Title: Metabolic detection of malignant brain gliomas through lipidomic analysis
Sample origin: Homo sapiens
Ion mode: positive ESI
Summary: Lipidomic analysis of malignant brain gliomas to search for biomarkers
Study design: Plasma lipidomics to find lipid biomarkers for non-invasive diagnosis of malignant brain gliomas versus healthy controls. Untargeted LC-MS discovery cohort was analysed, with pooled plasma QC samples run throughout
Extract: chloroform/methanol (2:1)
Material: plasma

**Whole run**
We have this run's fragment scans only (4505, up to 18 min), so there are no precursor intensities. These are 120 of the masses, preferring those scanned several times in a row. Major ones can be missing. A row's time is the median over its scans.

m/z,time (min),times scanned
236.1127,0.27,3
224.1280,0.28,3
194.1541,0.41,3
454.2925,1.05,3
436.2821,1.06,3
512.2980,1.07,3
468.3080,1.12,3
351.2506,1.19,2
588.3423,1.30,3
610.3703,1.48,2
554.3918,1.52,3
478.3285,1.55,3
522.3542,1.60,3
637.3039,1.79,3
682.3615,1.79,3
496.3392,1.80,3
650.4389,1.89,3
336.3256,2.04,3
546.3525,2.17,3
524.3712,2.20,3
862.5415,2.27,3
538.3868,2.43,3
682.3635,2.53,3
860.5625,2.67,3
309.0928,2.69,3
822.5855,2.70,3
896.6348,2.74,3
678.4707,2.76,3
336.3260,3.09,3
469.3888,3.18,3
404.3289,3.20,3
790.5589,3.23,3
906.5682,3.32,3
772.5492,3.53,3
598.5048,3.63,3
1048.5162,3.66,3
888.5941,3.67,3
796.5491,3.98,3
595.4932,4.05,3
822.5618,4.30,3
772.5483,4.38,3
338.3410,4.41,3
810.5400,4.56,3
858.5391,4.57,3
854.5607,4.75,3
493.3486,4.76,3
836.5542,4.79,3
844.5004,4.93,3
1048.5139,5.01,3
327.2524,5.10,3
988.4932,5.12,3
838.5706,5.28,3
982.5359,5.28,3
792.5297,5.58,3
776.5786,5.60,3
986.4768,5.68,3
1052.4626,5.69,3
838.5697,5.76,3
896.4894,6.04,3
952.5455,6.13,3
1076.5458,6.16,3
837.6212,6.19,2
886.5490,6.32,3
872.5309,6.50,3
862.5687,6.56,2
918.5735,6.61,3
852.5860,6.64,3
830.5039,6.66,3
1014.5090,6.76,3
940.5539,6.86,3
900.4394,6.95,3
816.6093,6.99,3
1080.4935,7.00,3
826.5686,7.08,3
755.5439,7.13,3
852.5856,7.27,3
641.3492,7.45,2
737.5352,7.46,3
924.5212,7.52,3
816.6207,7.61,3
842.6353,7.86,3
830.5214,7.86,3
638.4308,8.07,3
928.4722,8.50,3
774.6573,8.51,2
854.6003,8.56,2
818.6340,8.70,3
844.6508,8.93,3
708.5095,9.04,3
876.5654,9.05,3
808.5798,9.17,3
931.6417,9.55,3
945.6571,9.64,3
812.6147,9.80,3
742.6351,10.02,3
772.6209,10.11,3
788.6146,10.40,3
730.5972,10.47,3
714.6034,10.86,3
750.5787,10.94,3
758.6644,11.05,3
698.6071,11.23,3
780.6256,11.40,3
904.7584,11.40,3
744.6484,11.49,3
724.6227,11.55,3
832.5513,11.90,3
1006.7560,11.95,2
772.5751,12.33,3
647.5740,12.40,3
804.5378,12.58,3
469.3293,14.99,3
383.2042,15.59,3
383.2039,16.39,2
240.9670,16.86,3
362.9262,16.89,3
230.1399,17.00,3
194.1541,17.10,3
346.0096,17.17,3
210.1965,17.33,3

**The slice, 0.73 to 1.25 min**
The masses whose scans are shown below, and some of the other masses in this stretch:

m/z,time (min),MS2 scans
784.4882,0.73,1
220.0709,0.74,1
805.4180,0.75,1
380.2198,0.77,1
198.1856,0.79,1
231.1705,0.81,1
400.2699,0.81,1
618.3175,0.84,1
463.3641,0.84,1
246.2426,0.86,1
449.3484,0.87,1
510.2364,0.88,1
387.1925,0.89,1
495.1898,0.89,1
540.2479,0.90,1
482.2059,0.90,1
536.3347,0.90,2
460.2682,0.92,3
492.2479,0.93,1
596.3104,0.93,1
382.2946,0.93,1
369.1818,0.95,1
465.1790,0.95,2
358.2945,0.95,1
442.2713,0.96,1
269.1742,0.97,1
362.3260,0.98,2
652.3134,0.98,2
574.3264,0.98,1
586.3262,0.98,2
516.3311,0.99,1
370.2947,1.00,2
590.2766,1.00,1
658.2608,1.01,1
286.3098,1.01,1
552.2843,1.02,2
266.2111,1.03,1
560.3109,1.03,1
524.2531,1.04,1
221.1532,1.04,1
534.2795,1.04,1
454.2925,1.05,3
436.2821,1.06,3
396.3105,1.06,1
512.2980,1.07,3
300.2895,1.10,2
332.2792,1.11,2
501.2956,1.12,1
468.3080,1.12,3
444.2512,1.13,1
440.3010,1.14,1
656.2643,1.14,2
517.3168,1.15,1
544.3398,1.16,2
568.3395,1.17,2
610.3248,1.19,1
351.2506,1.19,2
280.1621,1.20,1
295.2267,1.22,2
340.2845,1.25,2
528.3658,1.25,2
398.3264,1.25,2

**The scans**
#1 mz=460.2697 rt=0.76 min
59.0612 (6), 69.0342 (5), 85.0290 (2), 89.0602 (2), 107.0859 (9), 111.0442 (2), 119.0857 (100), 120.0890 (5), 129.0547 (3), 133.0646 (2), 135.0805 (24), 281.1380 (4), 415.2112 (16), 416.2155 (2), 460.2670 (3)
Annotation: Low-mass fragments fit 119.0857 C9H11+, 107.0859 C8H11+, 59.0612 C2H7N2+. Formula: undetermined. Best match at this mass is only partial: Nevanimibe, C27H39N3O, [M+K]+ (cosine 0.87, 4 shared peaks).

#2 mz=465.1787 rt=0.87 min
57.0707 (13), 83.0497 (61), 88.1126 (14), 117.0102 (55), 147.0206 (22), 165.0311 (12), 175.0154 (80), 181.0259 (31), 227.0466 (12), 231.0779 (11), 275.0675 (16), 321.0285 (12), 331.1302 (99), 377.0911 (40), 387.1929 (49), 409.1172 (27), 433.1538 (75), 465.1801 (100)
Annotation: Tentative composition C20H35O8P2+. This ion alone may not settle the call. Confidence 0.66.
Fragment ions:
465.1801 = precursor
433.1538 = C19H31O7P2+ loss of CH4O
409.1172 = C16H27O8P2+ loss of C4H8
377.0911 = C15H23O7P2+ loss of C5H12O
321.0285 = C11H15O7P2+
231.0779 = C10H16O4P+
227.0466 = C10H12O4P+
181.0259 = C5H10O5P+
175.0154 = C6H8O4P+
165.0311 = C5H10O4P+
147.0206 = C5H8O3P+
83.0497 = C5H7O+
57.0707 = C4H9+

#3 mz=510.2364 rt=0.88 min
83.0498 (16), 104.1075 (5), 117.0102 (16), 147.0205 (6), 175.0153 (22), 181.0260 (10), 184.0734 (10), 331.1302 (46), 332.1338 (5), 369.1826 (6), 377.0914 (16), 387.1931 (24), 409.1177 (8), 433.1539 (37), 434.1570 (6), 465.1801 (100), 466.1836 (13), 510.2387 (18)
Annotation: Precursor loses C2H7N to 465.1801. Low-mass fragments fit 104.1075 C5H14NO+, 83.0498 C5H7O+. Formula: undetermined. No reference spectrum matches.

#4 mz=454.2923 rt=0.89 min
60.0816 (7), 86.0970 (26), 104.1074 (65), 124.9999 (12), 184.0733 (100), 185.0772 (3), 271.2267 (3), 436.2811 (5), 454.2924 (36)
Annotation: Level 3: LPC 13:0 | C21H44NO7P | [M+H]+. Branching and the place of the chain on the backbone are not determined.
Fragment ions:
454.2924 = precursor
436.2811 = C21H43NO6P+ loss of H2O
124.9999 = C2H6O4P+
104.1074 = C5H14NO+
86.0970 = C5H12N+
60.0816 = C3H10N+

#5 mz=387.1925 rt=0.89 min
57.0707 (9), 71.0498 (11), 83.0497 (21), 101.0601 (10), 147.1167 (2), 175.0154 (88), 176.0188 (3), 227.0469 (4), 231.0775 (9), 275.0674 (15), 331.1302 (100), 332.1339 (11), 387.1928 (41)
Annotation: Tentative composition C21H27N2O5+. Confidence 0.75.
Fragment ions:
387.1928 = precursor
331.1302 = C17H19N2O5+ loss of C4H8
275.0674 = C13H11N2O5+
231.0775 = C12H11N2O3+
227.0469 = C12H7N2O3+
101.0601 = C5H9O2+
83.0497 = C5H7O+
71.0498 = C4H7O+
57.0707 = C4H9+

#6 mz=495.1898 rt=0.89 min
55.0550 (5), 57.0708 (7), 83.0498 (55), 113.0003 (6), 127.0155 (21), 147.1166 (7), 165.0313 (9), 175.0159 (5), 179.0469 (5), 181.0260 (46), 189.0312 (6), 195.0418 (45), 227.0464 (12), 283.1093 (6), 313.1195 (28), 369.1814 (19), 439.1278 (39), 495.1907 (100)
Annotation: Precursor loses C4H8 to 439.1278. Low-mass fragments fit 147.1166 C11H15+, 83.0498 C5H7O+, 57.0708 C4H9+, 55.0550 C4H7+. Formula: undetermined. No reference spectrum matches.

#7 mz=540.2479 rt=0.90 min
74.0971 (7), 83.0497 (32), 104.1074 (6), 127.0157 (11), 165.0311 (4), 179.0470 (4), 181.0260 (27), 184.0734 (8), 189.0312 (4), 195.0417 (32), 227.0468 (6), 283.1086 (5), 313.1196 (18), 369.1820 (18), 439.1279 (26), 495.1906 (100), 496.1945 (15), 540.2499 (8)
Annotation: Precursor loses C2H7N to 495.1906. Low-mass fragments fit 104.1074 C5H14NO+, 83.0497 C5H7O+, 74.0971 C4H12N+. Formula: undetermined. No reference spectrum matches.

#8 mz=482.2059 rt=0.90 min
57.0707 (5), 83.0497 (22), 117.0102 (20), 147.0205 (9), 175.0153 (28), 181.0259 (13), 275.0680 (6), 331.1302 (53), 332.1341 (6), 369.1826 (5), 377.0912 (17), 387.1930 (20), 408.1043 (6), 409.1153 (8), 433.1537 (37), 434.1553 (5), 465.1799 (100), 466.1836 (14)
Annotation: Tentative composition C20H38NO8P2+. Confidence 0.72.
Fragment ions:
465.1799 = C20H35O8P2+ loss of NH3
433.1537 = C19H31O7P2+
369.1826 = C19H30O5P+
181.0259 = C5H10O5P+
175.0153 = C6H8O4P+
147.0205 = C5H8O3P+
83.0497 = C5H7O+
57.0707 = C4H9+

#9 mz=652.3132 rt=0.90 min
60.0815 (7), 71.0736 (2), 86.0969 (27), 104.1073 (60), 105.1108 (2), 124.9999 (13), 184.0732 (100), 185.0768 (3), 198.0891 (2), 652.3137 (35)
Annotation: Low-mass fragments fit 104.1073 C5H14NO+, 86.0969 C5H12N+, 60.0815 C3H10N+. Often a marker: 104.1073 (choline); isomers are possible. Formula: undetermined. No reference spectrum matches.

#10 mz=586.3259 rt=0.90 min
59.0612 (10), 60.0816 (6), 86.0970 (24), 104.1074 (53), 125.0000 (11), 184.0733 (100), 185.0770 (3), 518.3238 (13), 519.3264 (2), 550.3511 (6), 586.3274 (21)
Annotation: Low-mass fragments fit 104.1074 C5H14NO+, 86.0970 C5H12N+, 60.0816 C3H10N+, 59.0612 C2H7N2+. Often a marker: 104.1074 (choline); isomers are possible. Formula: undetermined. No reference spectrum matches.

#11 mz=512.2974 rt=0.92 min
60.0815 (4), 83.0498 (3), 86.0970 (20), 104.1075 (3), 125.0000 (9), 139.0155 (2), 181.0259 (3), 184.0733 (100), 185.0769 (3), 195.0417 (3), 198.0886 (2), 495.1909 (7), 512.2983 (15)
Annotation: A weak lead: LPC 15:1;O2 or its isomer PC O-15:1;O2, C23H46NO9P, [M+H]+. Confidence 0.90.
Fragment ions:
512.2983 = precursor
125.0000 = C2H6O4P+
86.0970 = C5H12N+
60.0815 = C3H10N+

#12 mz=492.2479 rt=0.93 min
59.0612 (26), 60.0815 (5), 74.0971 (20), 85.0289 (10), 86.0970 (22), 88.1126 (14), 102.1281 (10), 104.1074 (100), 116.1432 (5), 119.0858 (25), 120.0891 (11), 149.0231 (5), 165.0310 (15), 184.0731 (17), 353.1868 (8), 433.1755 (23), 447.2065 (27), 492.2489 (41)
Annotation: Probably LPC 13:0, C21H44NO7P, as [M+K]+. Confidence 0.72.
Fragment ions:
492.2489 = precursor
433.1755 = C18H35KO7P+ loss of C3H9N
353.1868 = C19H30O4P+
149.0231 = C8H5O3+
119.0858 = C9H11+
116.1432 = C7H18N+
104.1074 = C5H14NO+
102.1281 = C6H16N+
88.1126 = C5H14N+
86.0970 = C5H12N+
85.0289 = C4H5O2+
74.0971 = C4H12N+
60.0815 = C3H10N+

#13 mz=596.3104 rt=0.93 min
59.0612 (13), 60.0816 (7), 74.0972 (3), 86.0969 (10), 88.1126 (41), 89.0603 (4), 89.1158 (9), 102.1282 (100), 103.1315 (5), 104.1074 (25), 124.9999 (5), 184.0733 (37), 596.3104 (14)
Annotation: Tentative composition C26H53ClNNaO8P+. This ion alone may not settle the call. Confidence 0.80.
Fragment ions:
596.3104 = precursor
104.1074 = C5H14NO+
102.1282 = C6H16N+
89.0603 = C4H9O2+
88.1126 = C5H14N+
86.0969 = C5H12N+
60.0816 = C3H10N+

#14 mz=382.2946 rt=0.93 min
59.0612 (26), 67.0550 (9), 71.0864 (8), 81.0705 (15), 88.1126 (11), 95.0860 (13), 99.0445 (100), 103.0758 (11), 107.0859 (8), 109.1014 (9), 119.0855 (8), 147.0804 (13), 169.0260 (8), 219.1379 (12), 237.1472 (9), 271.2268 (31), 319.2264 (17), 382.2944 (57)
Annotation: Tentative composition C22H40NO4+. Confidence 0.80.
Fragment ions:
382.2944 = precursor
319.2264 = C20H31O3+
271.2268 = C16H31O3+
147.0804 = C10H11O+
119.0855 = C9H11+
109.1014 = C8H13+
107.0859 = C8H11+
103.0758 = C5H11O2+
99.0445 = C5H7O2+
95.0860 = C7H11+
88.1126 = C5H14N+
81.0705 = C6H9+
71.0864 = C5H11+
67.0550 = C5H7+

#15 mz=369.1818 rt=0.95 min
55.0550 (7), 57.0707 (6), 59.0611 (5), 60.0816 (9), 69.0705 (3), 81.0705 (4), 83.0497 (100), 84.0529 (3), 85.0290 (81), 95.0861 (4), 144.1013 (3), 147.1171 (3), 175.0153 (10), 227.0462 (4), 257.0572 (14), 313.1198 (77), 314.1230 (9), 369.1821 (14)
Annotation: Precursor loses C4H8 to 313.1198. Low-mass fragments fit 85.0290 C4H5O2+, 83.0497 C5H7O+, 60.0816 C3H10N+, 57.0707 C4H9+, 55.0550 C4H7+. Often a marker: 85.0290 (the acylcarnitine marker); isomers are possible. Candidate ion formulas, none certain: C21H25N2O4+ 0.16. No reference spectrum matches.

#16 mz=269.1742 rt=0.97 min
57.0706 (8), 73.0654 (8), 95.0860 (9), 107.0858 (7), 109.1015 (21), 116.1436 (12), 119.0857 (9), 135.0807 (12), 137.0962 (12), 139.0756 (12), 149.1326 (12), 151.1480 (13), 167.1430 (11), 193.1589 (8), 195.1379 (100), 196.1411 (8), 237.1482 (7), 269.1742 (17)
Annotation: C15H25O4+; most likely C15H24O4 as [M+H]+. No structure assigned. Confidence 0.90.
Fragment ions:
269.1742 = precursor
237.1482 = C14H21O3+ loss of CH4O
195.1379 = C12H19O2+ loss of C3H6O2
193.1589 = C13H21O+ loss of C2H4O3
167.1430 = C11H19O+
151.1480 = C11H19+
149.1326 = C11H17+
139.0756 = C8H11O2+
137.0962 = C9H13O+
135.0807 = C9H11O+
119.0857 = C9H11+
109.1015 = C8H13+
107.0858 = C8H11+
95.0860 = C7H11+
73.0654 = C4H9O+
57.0706 = C4H9+

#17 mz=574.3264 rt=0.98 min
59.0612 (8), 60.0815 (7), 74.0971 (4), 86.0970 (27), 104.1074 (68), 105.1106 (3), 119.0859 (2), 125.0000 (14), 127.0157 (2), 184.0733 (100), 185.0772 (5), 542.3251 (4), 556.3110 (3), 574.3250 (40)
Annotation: The ion is C26H54ClNO8P+. Confidence 0.90. Class: Glycerophospholipids.
Possible structures for C26H54ClNO8P [M]+ (probability):
CCCCCCCCC(O)C(Cl)CCCCCCCC(=O)OC(CO)CO[P+]([O-])(O)OCC[N+](C)(C)C, p=0.14
other, p=0.86
Fragment ions:
574.3250 = precursor
104.1074 = C5H14NO+
86.0970 = C5H12N+
60.0815 = C3H10N+

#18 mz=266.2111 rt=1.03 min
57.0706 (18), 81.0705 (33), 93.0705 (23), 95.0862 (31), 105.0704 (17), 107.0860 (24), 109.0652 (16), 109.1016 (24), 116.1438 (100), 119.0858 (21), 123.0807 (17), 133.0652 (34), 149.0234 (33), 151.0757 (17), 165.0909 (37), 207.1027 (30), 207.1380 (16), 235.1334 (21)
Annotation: The ion is C16H28NO2+. Confidence 0.96.
Fragment ions:
207.1380 = C13H19O2+ loss of C3H9N
165.0909 = C10H13O2+
151.0757 = C9H11O2+
133.0652 = C9H9O+
123.0807 = C8H11O+
119.0858 = C9H11+
109.1016 = C8H13+
109.0652 = C7H9O+
107.0860 = C8H11+
105.0704 = C8H9+
95.0862 = C7H11+
93.0705 = C7H9+
81.0705 = C6H9+
57.0706 = C4H9+

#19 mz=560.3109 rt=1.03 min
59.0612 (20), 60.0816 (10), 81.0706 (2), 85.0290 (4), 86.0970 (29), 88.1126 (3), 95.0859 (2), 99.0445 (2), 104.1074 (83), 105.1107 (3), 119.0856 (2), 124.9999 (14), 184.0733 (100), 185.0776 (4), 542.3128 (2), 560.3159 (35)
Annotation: Low-mass fragments fit 104.1074 C5H14NO+, 86.0970 C5H12N+, 60.0816 C3H10N+, 59.0612 C2H7N2+. Often a marker: 104.1074 (choline); isomers are possible. Formula: undetermined. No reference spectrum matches.

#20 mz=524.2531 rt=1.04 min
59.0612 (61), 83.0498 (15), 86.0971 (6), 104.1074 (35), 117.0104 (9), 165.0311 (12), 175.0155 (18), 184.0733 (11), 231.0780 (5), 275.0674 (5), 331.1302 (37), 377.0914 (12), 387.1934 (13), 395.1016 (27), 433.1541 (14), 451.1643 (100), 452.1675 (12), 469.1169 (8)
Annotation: Low-mass fragments fit 104.1074 C5H14NO+, 86.0971 C5H12N+, 83.0498 C5H7O+, 59.0612 C2H7N2+. Often a marker: 104.1074 (choline); isomers are possible. Formula: undetermined. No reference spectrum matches.

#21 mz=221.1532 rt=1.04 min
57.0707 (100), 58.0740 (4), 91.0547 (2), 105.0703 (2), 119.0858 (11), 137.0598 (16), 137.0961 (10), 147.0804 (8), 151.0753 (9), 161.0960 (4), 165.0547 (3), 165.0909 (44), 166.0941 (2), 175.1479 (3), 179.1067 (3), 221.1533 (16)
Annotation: The ion is C14H21O2+. Confidence 1.00. Class: Prenol lipids.
Fragment ions:
221.1533 = precursor
165.0909 = C10H13O2+ loss of C4H8
161.0960 = C11H13O+ loss of C3H8O
151.0753 = C9H11O2+ loss of C5H10
147.0804 = C10H11O+ loss of C4H10O
137.0961 = C9H13O+ loss of C5H8O
137.0598 = C8H9O2+ loss of C6H12
119.0858 = C9H11+
57.0707 = C4H9+

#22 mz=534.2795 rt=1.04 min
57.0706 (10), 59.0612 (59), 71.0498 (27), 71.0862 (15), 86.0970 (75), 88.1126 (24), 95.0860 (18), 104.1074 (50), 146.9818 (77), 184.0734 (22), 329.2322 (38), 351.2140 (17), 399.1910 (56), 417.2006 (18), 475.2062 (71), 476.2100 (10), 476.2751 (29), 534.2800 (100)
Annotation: Elutes with scan 11, and together they fit one molecule, C23H46NO9P, as [M+H]+ there and [M+Na]+ here. A weak lead: PC 15:0;O, C23H46NO9P, [M+Na]+. Confidence 0.59.
Fragment ions:
534.2800 = precursor
476.2751 = C21H44NNaO7P+ loss of C2H2O2
475.2062 = C20H37NaO9P+ loss of C3H9N
417.2006 = C18H35NaO7P+
399.1910 = C18H33NaO6P+
351.2140 = C18H32NaO5+
146.9818 = C2H5NaO4P+
104.1074 = C5H14NO+
95.0860 = C7H11+
88.1126 = C5H14N+
86.0970 = C5H12N+
71.0862 = C5H11+
71.0498 = C4H7O+
57.0706 = C4H9+

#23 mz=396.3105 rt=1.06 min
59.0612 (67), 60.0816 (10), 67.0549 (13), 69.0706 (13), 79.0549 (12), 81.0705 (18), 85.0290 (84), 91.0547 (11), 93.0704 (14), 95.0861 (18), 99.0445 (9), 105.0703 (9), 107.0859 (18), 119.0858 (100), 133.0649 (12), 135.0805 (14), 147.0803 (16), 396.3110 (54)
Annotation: Tentative composition C23H42NO4+. Confidence 0.88.
Fragment ions:
396.3110 = precursor
147.0803 = C10H11O+
135.0805 = C9H11O+
133.0649 = C9H9O+
119.0858 = C9H11+
107.0859 = C8H11+
105.0703 = C8H9+
99.0445 = C5H7O2+
95.0861 = C7H11+
93.0704 = C7H9+
91.0547 = C7H7+
85.0290 = C4H5O2+
81.0705 = C6H9+
79.0549 = C6H7+
69.0706 = C5H9+
67.0549 = C5H7+
60.0816 = C3H10N+

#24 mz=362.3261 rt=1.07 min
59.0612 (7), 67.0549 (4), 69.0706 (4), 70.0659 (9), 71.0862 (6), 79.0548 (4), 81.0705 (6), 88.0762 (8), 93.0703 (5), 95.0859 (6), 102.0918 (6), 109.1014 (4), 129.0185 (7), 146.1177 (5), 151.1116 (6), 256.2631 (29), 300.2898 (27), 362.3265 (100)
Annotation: Tentative composition C20H44NO4+. Confidence 0.55.
Fragment ions:
362.3265 = precursor
300.2898 = C18H38NO2+ loss of C2H6O2
256.2631 = C16H34NO+
151.1116 = C10H15O+
146.1177 = C7H16NO2+
109.1014 = C8H13+
102.0918 = C5H12NO+
95.0859 = C7H11+
93.0703 = C7H9+
88.0762 = C4H10NO+
81.0705 = C6H9+
79.0548 = C6H7+
71.0862 = C5H11+
70.0659 = C4H8N+
69.0706 = C5H9+
67.0549 = C5H7+

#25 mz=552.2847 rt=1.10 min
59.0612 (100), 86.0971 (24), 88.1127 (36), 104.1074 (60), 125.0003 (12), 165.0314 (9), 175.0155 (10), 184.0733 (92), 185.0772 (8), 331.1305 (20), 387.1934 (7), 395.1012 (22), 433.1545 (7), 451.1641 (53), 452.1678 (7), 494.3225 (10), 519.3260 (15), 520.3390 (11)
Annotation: Low-mass fragments fit 104.1074 C5H14NO+, 88.1127 C5H14N+, 86.0971 C5H12N+, 59.0612 C2H7N2+. Often a marker: 104.1074 (choline); isomers are possible. Formula: undetermined. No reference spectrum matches.

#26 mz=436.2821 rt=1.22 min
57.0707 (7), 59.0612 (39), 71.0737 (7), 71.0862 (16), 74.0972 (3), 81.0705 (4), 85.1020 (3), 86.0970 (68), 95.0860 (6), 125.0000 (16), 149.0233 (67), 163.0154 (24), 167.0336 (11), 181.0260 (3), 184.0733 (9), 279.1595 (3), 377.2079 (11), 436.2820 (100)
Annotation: This mass peaks at the same time as that of scan 4, and together they fit one molecule, C21H44NO7P, as [M+H]+ there and [M+H-H2O]+ here. A weak lead: LPC 13:0, C21H44NO7P, [M+H-H2O]+. This ion alone may not settle the call. Confidence 0.54.
Fragment ions:
436.2820 = precursor
377.2079 = C18H34O6P+ loss of C3H9N
181.0260 = C5H10O5P+
163.0154 = C5H8O4P+
149.0233 = C8H5O3+
125.0000 = C2H6O4P+
95.0860 = C7H11+
86.0970 = C5H12N+
85.1020 = C6H13+
81.0705 = C6H9+
71.0862 = C5H11+
57.0707 = C4H9+

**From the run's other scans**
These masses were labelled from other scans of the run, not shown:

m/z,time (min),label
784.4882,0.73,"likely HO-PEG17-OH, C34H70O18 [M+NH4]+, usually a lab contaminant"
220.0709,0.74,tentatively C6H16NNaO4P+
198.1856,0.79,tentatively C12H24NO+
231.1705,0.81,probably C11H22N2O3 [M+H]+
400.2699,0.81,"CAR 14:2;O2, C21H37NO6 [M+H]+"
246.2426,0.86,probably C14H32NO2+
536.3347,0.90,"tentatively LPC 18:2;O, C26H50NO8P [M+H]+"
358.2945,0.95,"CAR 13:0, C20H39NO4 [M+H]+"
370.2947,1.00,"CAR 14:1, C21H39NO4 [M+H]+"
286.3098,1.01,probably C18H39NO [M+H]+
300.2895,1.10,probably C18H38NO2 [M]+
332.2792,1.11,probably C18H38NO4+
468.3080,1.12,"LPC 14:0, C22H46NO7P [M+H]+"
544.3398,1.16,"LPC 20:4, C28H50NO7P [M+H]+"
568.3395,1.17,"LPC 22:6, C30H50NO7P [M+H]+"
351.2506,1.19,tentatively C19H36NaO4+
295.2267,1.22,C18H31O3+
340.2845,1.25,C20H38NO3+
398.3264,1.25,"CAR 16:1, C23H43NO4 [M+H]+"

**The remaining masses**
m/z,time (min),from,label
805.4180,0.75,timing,"probably [M+K]+ of the molecule that gives 784.4882 (likely HO-PEG17-OH), usually a lab contaminant"
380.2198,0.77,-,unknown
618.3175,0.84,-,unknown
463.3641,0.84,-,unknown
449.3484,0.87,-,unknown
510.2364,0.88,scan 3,unknown
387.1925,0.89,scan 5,tentatively C21H27N2O5+
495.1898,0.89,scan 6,unknown
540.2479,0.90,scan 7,unknown
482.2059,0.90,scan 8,tentatively C20H38NO8P2+
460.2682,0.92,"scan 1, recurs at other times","unknown (perhaps background, or a peak's tail)"
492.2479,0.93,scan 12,"likely LPC 13:0, C21H44NO7P [M+K]+, often an added standard"
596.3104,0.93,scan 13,tentatively C26H53ClNNaO8P+
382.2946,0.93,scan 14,tentatively C22H40NO4+
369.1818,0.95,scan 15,unknown
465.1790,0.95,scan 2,tentatively C20H35O8P2+
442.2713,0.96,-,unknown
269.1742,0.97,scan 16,probably C15H24O4 [M+H]+
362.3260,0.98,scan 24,tentatively C20H44NO4+
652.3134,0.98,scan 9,unknown
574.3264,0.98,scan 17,C26H54ClNO8P+
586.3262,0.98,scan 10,unknown
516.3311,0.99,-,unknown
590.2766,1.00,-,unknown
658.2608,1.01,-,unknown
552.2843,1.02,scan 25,unknown
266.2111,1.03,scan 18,C16H28NO2+
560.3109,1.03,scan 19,unknown
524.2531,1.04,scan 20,unknown
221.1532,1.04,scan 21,C14H21O2+
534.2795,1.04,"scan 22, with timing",probably [M+Na]+ of the molecule that gives 512.2980 (tentatively LPC 15:1;O2 or its isomer PC O-15:1;O2)
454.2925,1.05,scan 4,"LPC 13:0, C21H44NO7P [M+H]+"
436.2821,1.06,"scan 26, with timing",probably [M+H-H2O]+ of the molecule that gives 454.2925 (LPC 13:0)
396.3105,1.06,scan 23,tentatively C23H42NO4+
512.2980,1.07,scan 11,"tentatively LPC 15:1;O2 or its isomer PC O-15:1;O2, C23H46NO9P [M+H]+"
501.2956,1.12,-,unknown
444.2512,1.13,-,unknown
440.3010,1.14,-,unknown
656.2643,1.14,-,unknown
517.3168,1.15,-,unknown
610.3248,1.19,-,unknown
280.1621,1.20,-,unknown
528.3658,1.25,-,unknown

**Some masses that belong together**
- At 0.73 min, 2 masses probably come from one molecule, likely HO-PEG17-OH (C34H70O18), usually a lab contaminant: 784.4882 [M+NH4]+ and 805.4180 [M+K]+.
- At 1.05 min, 2 masses probably come from one molecule, LPC 13:0 (C21H44NO7P): 454.2925 [M+H]+ and 436.2821 [M+H-H2O]+.
- At 1.07 min, 2 masses probably come from one molecule, tentatively LPC 15:1;O2 or its isomer PC O-15:1;O2 (C23H46NO9P): 512.2980 [M+H]+ and 534.2795 [M+Na]+.